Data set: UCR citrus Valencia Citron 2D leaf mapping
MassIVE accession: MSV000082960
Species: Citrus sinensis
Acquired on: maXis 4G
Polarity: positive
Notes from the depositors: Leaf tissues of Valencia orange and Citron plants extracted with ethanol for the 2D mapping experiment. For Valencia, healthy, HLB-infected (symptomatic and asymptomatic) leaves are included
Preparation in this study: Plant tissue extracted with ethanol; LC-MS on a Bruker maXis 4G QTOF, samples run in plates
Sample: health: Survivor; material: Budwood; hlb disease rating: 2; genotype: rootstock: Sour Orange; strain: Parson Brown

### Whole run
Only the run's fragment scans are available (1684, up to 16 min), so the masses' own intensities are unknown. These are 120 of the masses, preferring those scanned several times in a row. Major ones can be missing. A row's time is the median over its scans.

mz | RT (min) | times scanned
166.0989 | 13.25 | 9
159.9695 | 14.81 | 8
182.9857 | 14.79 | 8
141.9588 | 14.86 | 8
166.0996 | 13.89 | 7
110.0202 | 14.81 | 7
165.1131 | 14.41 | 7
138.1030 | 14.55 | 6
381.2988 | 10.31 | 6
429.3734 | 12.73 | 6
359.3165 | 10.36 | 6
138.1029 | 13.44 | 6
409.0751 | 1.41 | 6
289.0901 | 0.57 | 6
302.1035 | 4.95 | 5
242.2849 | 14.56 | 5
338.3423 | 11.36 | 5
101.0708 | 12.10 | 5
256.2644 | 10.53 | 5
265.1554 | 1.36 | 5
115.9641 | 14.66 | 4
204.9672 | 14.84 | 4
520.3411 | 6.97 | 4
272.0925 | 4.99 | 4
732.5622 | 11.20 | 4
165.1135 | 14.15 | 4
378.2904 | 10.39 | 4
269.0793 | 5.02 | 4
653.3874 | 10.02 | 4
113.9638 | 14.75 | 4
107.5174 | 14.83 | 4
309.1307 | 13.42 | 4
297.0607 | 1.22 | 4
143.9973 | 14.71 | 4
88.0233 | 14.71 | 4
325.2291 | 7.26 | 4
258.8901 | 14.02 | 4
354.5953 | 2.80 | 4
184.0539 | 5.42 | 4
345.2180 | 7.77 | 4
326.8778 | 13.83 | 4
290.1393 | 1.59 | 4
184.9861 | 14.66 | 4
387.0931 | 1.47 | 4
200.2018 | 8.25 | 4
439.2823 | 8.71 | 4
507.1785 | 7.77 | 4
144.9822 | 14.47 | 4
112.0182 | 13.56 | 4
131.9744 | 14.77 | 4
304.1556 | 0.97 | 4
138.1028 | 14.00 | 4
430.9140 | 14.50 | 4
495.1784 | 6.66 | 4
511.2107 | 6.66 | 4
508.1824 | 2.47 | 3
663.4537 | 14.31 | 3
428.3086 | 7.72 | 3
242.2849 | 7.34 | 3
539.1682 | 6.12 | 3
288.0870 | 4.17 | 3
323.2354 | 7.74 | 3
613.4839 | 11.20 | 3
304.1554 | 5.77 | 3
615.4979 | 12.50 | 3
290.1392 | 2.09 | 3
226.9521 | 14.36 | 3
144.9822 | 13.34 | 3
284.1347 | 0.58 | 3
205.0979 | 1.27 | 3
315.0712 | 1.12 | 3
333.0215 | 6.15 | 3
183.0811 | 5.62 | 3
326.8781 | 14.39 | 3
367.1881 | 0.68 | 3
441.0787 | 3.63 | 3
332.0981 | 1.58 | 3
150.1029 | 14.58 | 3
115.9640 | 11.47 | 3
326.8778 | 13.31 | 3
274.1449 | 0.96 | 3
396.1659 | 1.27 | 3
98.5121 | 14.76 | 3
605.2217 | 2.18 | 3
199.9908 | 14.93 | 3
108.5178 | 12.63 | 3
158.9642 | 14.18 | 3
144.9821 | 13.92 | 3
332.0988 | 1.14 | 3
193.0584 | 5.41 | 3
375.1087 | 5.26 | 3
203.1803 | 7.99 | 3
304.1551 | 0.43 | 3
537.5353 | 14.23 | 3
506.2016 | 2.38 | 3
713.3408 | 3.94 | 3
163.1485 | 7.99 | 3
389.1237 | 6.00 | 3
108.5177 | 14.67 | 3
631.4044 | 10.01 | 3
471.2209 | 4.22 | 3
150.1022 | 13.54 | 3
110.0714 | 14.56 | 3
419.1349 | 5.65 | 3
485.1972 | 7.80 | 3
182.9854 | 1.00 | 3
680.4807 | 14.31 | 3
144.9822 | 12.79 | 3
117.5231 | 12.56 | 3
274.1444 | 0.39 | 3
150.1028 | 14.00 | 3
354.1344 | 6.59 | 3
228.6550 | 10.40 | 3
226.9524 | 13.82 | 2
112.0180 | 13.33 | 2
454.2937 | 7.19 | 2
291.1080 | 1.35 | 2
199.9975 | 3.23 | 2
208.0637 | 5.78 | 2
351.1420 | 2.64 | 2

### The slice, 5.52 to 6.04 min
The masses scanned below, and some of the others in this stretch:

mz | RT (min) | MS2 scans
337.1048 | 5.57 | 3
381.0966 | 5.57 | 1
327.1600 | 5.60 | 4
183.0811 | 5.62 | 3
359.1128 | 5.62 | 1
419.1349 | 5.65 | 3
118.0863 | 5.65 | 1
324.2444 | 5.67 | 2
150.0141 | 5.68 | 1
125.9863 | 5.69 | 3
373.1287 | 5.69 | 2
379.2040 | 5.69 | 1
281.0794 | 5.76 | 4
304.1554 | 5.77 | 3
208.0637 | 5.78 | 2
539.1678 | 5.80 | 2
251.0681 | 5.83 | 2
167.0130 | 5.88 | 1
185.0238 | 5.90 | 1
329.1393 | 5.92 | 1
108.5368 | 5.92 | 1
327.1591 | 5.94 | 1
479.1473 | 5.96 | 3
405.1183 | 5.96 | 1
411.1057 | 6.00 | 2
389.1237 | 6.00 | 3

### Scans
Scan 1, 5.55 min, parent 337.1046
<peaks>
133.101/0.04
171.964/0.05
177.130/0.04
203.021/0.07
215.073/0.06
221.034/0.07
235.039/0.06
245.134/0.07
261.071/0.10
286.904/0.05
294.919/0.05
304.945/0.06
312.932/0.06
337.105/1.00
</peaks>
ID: Tentative composition C18H18NaO5+. This ion alone may not settle the call.

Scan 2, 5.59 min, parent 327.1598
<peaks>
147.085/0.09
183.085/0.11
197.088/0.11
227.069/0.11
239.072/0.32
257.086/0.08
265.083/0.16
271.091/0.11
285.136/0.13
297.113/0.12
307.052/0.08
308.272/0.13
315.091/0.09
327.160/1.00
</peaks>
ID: Tentative composition C20H23O4+.

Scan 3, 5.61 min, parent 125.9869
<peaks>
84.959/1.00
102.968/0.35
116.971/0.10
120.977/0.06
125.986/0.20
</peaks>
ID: Reads as inorganic or metal-containing ion. Estimated probability 0.80.

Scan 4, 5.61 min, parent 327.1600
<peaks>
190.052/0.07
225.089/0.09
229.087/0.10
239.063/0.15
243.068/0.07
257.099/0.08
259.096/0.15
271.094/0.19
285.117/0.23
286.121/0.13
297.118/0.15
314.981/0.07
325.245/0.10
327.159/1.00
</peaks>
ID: Precursor loses C5H8 to 259.096. Ion C20H23O4+, likely [M+H]+ of C20H22O4; structure open.

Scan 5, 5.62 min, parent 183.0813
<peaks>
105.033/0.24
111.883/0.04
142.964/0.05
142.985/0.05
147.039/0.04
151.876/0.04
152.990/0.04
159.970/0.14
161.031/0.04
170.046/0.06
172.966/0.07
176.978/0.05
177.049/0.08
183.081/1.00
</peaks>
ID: Precursor loses C6H6 to 105.033. Ion formula C13H11O+; adduct and structure open. A better scan would help confirm this.

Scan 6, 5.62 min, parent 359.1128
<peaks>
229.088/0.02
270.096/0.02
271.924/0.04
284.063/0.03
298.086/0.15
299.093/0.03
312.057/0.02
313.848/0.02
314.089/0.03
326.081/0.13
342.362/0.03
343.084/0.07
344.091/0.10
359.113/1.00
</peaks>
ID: Precursor loses C2H4O2 to 299.093. Ion C19H19O7+, likely [M+H]+ of C19H18O7; structure open.

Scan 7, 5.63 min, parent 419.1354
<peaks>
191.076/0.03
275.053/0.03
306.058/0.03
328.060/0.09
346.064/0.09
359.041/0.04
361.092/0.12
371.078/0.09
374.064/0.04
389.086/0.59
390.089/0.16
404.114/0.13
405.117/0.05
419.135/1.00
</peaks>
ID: [M+H]+ of C21H22O9; a weak lead is 7-Hydroxy-3,3',4',5,6,8-hexamethoxyflavone, COc1ccc(-c2oc3c(OC)c(O)c(OC)c(OC)c3c(=O)c2OC)cc1OC or something close to it. Estimated probability 0.52. Class: Flavonoids.

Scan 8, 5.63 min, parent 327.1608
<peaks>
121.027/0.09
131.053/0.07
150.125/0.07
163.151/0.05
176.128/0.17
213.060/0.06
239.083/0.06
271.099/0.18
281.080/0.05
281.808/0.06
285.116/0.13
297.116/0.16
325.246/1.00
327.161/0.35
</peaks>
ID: Precursor loses C4H8 to 271.099. Tentative composition C20H23O4+. A better scan would help confirm this. Much of the strong signal is not assigned to this ion.

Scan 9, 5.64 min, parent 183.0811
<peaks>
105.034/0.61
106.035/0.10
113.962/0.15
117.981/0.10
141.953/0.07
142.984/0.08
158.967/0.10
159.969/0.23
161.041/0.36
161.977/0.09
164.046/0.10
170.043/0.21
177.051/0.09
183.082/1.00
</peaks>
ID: Precursor loses C6H6 to 105.034. [M+H]+ of C13H10O; a weak lead is Benzophenone, O=C(c1ccccc1)c1ccccc1 or something close to it.

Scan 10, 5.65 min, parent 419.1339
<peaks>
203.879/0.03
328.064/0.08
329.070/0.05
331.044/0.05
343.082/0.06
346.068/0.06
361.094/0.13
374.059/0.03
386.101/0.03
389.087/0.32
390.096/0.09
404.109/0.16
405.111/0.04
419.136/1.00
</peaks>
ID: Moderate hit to 5-Hydroxy-3,6,7,8,3',4'-hexamethoxyflavone, COc1ccc(-c2oc3c(OC)c(OC)c(OC)c(O)c3c(=O)c2OC)cc1OC; C21H22O9 as [M+H]+. The formula is firmer than the structure. Class: Flavonoids.

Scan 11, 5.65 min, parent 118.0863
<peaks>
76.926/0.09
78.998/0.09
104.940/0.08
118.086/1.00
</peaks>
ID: Ion formula C5H12NO2+; adduct and structure open.

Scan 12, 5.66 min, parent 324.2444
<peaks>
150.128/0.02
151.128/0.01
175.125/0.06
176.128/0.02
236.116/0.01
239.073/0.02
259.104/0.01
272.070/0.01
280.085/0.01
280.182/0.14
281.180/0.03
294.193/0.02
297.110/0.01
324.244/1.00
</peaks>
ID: Tentatively 4-[4-(diethylamino)benzenecarboximidoyl]-N,N-diethylaniline, CCN(CC)c1ccc(C(=N)c2ccc(N(CC)CC)cc2)cc1 (C21H29N3, [M+H]+). A better scan would help confirm this. Estimated probability 0.62.
Structure candidates for C21H29N3 [M+H]+, most likely first:
  0.62 4-[4-(diethylamino)benzenecarboximidoyl]-N,N-diethylaniline, CCN(CC)c1ccc(C(=N)c2ccc(N(CC)CC)cc2)cc1
  0.38 something else

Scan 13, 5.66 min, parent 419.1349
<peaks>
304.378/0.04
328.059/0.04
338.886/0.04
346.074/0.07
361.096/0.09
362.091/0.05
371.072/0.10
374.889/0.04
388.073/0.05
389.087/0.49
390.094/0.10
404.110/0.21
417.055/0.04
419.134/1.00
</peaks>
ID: Ion C21H23O9+, likely [M+H]+ of C21H22O9; structure open. Estimated probability 0.88. Class: Flavonoids.

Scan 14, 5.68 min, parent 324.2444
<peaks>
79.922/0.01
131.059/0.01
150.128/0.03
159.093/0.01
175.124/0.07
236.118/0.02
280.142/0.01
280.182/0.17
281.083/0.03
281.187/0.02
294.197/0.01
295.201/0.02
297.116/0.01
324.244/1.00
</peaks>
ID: Tentatively 4-[4-(diethylamino)benzenecarboximidoyl]-N,N-diethylaniline, CCN(CC)c1ccc(C(=N)c2ccc(N(CC)CC)cc2)cc1 (C21H29N3, [M+H]+). A better scan would help confirm this. Estimated probability 0.66.
Structure candidates for C21H29N3 [M+H]+, most likely first:
  0.66 4-[4-(diethylamino)benzenecarboximidoyl]-N,N-diethylaniline, CCN(CC)c1ccc(C(=N)c2ccc(N(CC)CC)cc2)cc1
  0.34 something else

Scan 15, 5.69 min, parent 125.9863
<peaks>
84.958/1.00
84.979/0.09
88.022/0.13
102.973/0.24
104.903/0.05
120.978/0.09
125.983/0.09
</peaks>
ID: Likely calcium adduct ion: CaC3H4NO2+. Estimated probability 0.65.

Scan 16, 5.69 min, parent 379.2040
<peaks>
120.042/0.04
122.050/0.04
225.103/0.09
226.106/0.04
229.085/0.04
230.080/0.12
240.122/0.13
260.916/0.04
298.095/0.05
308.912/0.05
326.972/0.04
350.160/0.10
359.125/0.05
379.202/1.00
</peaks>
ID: Tentative composition C23H27N2O3+. A better scan would help confirm this.

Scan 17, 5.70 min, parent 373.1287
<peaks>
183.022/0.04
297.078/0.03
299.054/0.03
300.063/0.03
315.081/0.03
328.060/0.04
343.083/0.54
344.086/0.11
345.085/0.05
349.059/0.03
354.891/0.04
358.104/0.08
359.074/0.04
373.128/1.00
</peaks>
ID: [M+H]+ of C20H20O7; probably Tangeritin, COc1ccc(-c2cc(=O)c3c(OC)c(OC)c(OC)c(OC)c3o2)cc1 or a near isomer. Estimated probability 0.80.
Structure candidates for C20H20O7 [M+H]+, most likely first:
  0.44 Tangeritin, COc1ccc(-c2cc(=O)c3c(OC)c(OC)c(OC)c(OC)c3o2)cc1
  0.05 3,5,7,8,4'-Pentamethoxyflavone, COc1ccc(-c2oc3c(OC)c(OC)cc(OC)c3c(=O)c2OC)cc1
  0.04 5,6,7,8-tetramethoxy-2-(2-methoxyphenyl)chromen-4-one, COc1ccccc1-c1cc(=O)c2c(OC)c(OC)c(OC)c(OC)c2o1
  0.47 something else

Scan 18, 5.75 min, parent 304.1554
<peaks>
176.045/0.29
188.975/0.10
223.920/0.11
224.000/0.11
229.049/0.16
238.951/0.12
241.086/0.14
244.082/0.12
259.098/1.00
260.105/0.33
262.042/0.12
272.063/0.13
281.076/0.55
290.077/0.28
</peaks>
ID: Precursor loses C2H7N to 259.098. Ion formula C17H22NO4+; adduct and structure open. A better scan would help confirm this. Much of the strong signal is not assigned to this ion.

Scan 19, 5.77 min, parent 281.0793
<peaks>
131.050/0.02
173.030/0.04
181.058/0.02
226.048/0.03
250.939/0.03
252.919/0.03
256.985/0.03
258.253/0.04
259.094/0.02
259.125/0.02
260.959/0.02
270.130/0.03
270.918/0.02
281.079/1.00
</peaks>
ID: Tentative composition C15H14NaO4+. A better scan would help confirm this.

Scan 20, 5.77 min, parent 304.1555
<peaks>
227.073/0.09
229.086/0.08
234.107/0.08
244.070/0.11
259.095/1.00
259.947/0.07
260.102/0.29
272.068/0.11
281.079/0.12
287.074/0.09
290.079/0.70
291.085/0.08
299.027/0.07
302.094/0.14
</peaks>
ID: Tentative composition C17H22NO4+. A better scan would help confirm this. Much of the strong signal is not assigned to this ion.

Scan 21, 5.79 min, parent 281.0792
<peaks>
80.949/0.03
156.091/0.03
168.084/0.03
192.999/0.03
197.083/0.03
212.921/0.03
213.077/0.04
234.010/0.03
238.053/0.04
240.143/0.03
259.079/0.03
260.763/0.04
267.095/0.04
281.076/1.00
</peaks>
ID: Tentative composition C15H14NaO4+. A better scan would help confirm this.

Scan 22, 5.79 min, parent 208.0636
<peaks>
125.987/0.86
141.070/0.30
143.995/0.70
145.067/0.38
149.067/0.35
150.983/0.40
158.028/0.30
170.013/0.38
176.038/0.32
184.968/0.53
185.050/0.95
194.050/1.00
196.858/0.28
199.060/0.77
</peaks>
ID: Precursor loses CH4O to 176.038. Formula: undetermined. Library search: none.

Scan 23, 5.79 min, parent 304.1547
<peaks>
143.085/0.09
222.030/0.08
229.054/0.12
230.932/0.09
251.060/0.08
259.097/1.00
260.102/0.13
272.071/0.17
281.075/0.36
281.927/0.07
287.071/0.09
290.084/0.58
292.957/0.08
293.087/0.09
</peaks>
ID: Precursor loses C2H7N to 259.097. Tentative composition C17H22NO4+. Much of the strong signal is not assigned to this ion.

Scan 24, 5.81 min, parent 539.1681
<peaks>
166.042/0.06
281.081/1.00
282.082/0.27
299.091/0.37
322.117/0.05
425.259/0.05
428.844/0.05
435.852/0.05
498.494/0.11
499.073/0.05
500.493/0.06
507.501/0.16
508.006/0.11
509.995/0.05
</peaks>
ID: Tentative composition C30H28NaO8+. Estimated probability 0.88.

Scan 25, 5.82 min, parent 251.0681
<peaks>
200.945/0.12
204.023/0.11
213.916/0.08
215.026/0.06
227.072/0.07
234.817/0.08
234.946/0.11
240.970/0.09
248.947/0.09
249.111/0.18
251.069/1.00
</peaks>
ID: Ion formula C14H12NaO3+; adduct and structure open. This ion alone may not settle the call.

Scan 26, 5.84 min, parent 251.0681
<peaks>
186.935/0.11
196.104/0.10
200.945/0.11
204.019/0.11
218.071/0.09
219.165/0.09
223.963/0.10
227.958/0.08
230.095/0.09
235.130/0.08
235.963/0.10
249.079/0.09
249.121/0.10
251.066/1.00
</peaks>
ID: Tentative composition C14H12NaO3+. This ion alone may not settle the call.

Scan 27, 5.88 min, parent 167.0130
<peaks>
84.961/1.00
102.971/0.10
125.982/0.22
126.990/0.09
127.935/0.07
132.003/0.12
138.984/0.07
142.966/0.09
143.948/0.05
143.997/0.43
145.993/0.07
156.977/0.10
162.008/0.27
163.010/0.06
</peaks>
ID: Reads as inorganic or metal-containing ion. Estimated probability 0.80.

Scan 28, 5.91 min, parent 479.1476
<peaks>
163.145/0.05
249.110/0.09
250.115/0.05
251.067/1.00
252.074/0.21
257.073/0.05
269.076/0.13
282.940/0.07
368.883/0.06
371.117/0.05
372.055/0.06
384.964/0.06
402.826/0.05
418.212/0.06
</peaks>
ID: Ion formula C28H24NaO6+; adduct and structure open. A better scan would help confirm this. Estimated probability 0.95.

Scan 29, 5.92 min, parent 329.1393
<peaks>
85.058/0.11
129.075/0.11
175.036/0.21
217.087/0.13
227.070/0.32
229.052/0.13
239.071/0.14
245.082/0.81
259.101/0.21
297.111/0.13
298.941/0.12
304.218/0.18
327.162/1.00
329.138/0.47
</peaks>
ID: Precursor loses CH4O to 297.111. Tentative composition C19H21O5+.

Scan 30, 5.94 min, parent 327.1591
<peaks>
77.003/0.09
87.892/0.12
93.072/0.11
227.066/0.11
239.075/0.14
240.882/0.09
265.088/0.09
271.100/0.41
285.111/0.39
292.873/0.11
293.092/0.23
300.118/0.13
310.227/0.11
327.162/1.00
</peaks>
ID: Precursor loses C3H6 to 285.111. Formula: undetermined. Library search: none.

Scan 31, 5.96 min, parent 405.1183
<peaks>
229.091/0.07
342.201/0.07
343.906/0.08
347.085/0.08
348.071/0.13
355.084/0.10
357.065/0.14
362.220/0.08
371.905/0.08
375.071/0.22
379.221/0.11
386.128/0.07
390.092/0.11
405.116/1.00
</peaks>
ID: Tentative composition C20H21O9+.

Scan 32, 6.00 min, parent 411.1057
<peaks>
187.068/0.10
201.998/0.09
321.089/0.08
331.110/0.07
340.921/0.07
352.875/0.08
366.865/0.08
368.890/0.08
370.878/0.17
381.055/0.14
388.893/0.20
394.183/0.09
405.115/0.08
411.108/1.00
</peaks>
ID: Tentative composition C20H20NaO8+. A better scan would help confirm this.

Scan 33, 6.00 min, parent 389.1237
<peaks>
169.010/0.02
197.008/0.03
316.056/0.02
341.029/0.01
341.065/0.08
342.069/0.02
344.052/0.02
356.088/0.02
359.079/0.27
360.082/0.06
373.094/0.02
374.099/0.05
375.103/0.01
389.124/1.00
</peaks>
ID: Tentative: 5-Demethylnobiletin (C20H20O8, [M+H]+), COc1ccc(-c2cc(=O)c3c(O)c(OC)c(OC)c(OC)c3o2)cc1OC, or a close isomer. Class: Phenylpropanoids and polyketides / Flavonoids.

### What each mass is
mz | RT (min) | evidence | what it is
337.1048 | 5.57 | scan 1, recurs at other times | tentatively C18H18NaO5+ (perhaps background, or a peak's tail)
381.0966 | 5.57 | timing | probably [M+Na]+ of the molecule that gives 359.1128 (C19H18O7)
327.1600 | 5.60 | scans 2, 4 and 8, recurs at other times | probably C20H22O4 [M+H]+ (perhaps background, or a peak's tail)
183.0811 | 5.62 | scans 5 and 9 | tentatively Benzophenone or an isomer, C13H10O [M+H]+, usually a lab contaminant
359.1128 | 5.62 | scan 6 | probably C19H18O7 [M+H]+
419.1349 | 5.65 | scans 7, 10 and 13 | tentatively 7-Hydroxy-3,3',4',5,6,8-hexamethoxyflavone or an isomer, C21H22O9 [M+H]+
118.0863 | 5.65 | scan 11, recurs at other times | probably C5H12NO2+ (perhaps background, or a peak's tail)
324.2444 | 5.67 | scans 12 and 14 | tentatively 4-[4-(diethylamino)benzenecarboximidoyl]-N,N-diethylaniline, C21H29N3 [M+H]+, usually a lab contaminant
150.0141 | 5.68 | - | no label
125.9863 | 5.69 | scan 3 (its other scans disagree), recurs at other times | probably an inorganic or metal-containing ion (perhaps background, or a peak's tail)
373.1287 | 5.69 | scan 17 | likely Tangeritin or an isomer, C20H20O7 [M+H]+
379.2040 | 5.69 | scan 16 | tentatively C23H27N2O3+
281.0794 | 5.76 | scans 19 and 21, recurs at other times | tentatively C15H14NaO4+ (perhaps background, or a peak's tail)
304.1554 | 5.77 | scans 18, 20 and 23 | probably C17H22NO4+ (the spectrum may be mixed)
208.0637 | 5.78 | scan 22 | no label
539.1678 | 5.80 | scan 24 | tentatively C30H28NaO8+
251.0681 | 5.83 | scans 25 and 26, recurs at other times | probably C14H12NaO3+ (perhaps background, or a peak's tail)
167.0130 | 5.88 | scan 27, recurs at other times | probably an inorganic or metal-containing ion (perhaps background, or a peak's tail)
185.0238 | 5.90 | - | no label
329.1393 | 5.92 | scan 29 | tentatively C19H21O5+
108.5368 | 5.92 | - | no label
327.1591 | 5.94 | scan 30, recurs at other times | no label (perhaps background, or a peak's tail)
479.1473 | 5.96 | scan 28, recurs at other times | probably C28H24NaO6+ (perhaps background, or a peak's tail)
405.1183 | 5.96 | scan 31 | tentatively C20H21O9+
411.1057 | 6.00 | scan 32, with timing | probably [M+Na]+ of the molecule that gives 389.1237 (tentatively 5-Demethylnobiletin or an isomer)
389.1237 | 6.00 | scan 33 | tentatively 5-Demethylnobiletin or an isomer, C20H20O8 [M+H]+

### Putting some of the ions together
- At 5.62 min, 2 masses probably come from one molecule, C19H18O7: 359.1128 [M+H]+ and 381.0966 [M+Na]+.
- At 6.00 min, 2 masses probably come from one molecule, tentatively 5-Demethylnobiletin or an isomer (C20H20O8): 389.1237 [M+H]+ and 411.1057 [M+Na]+.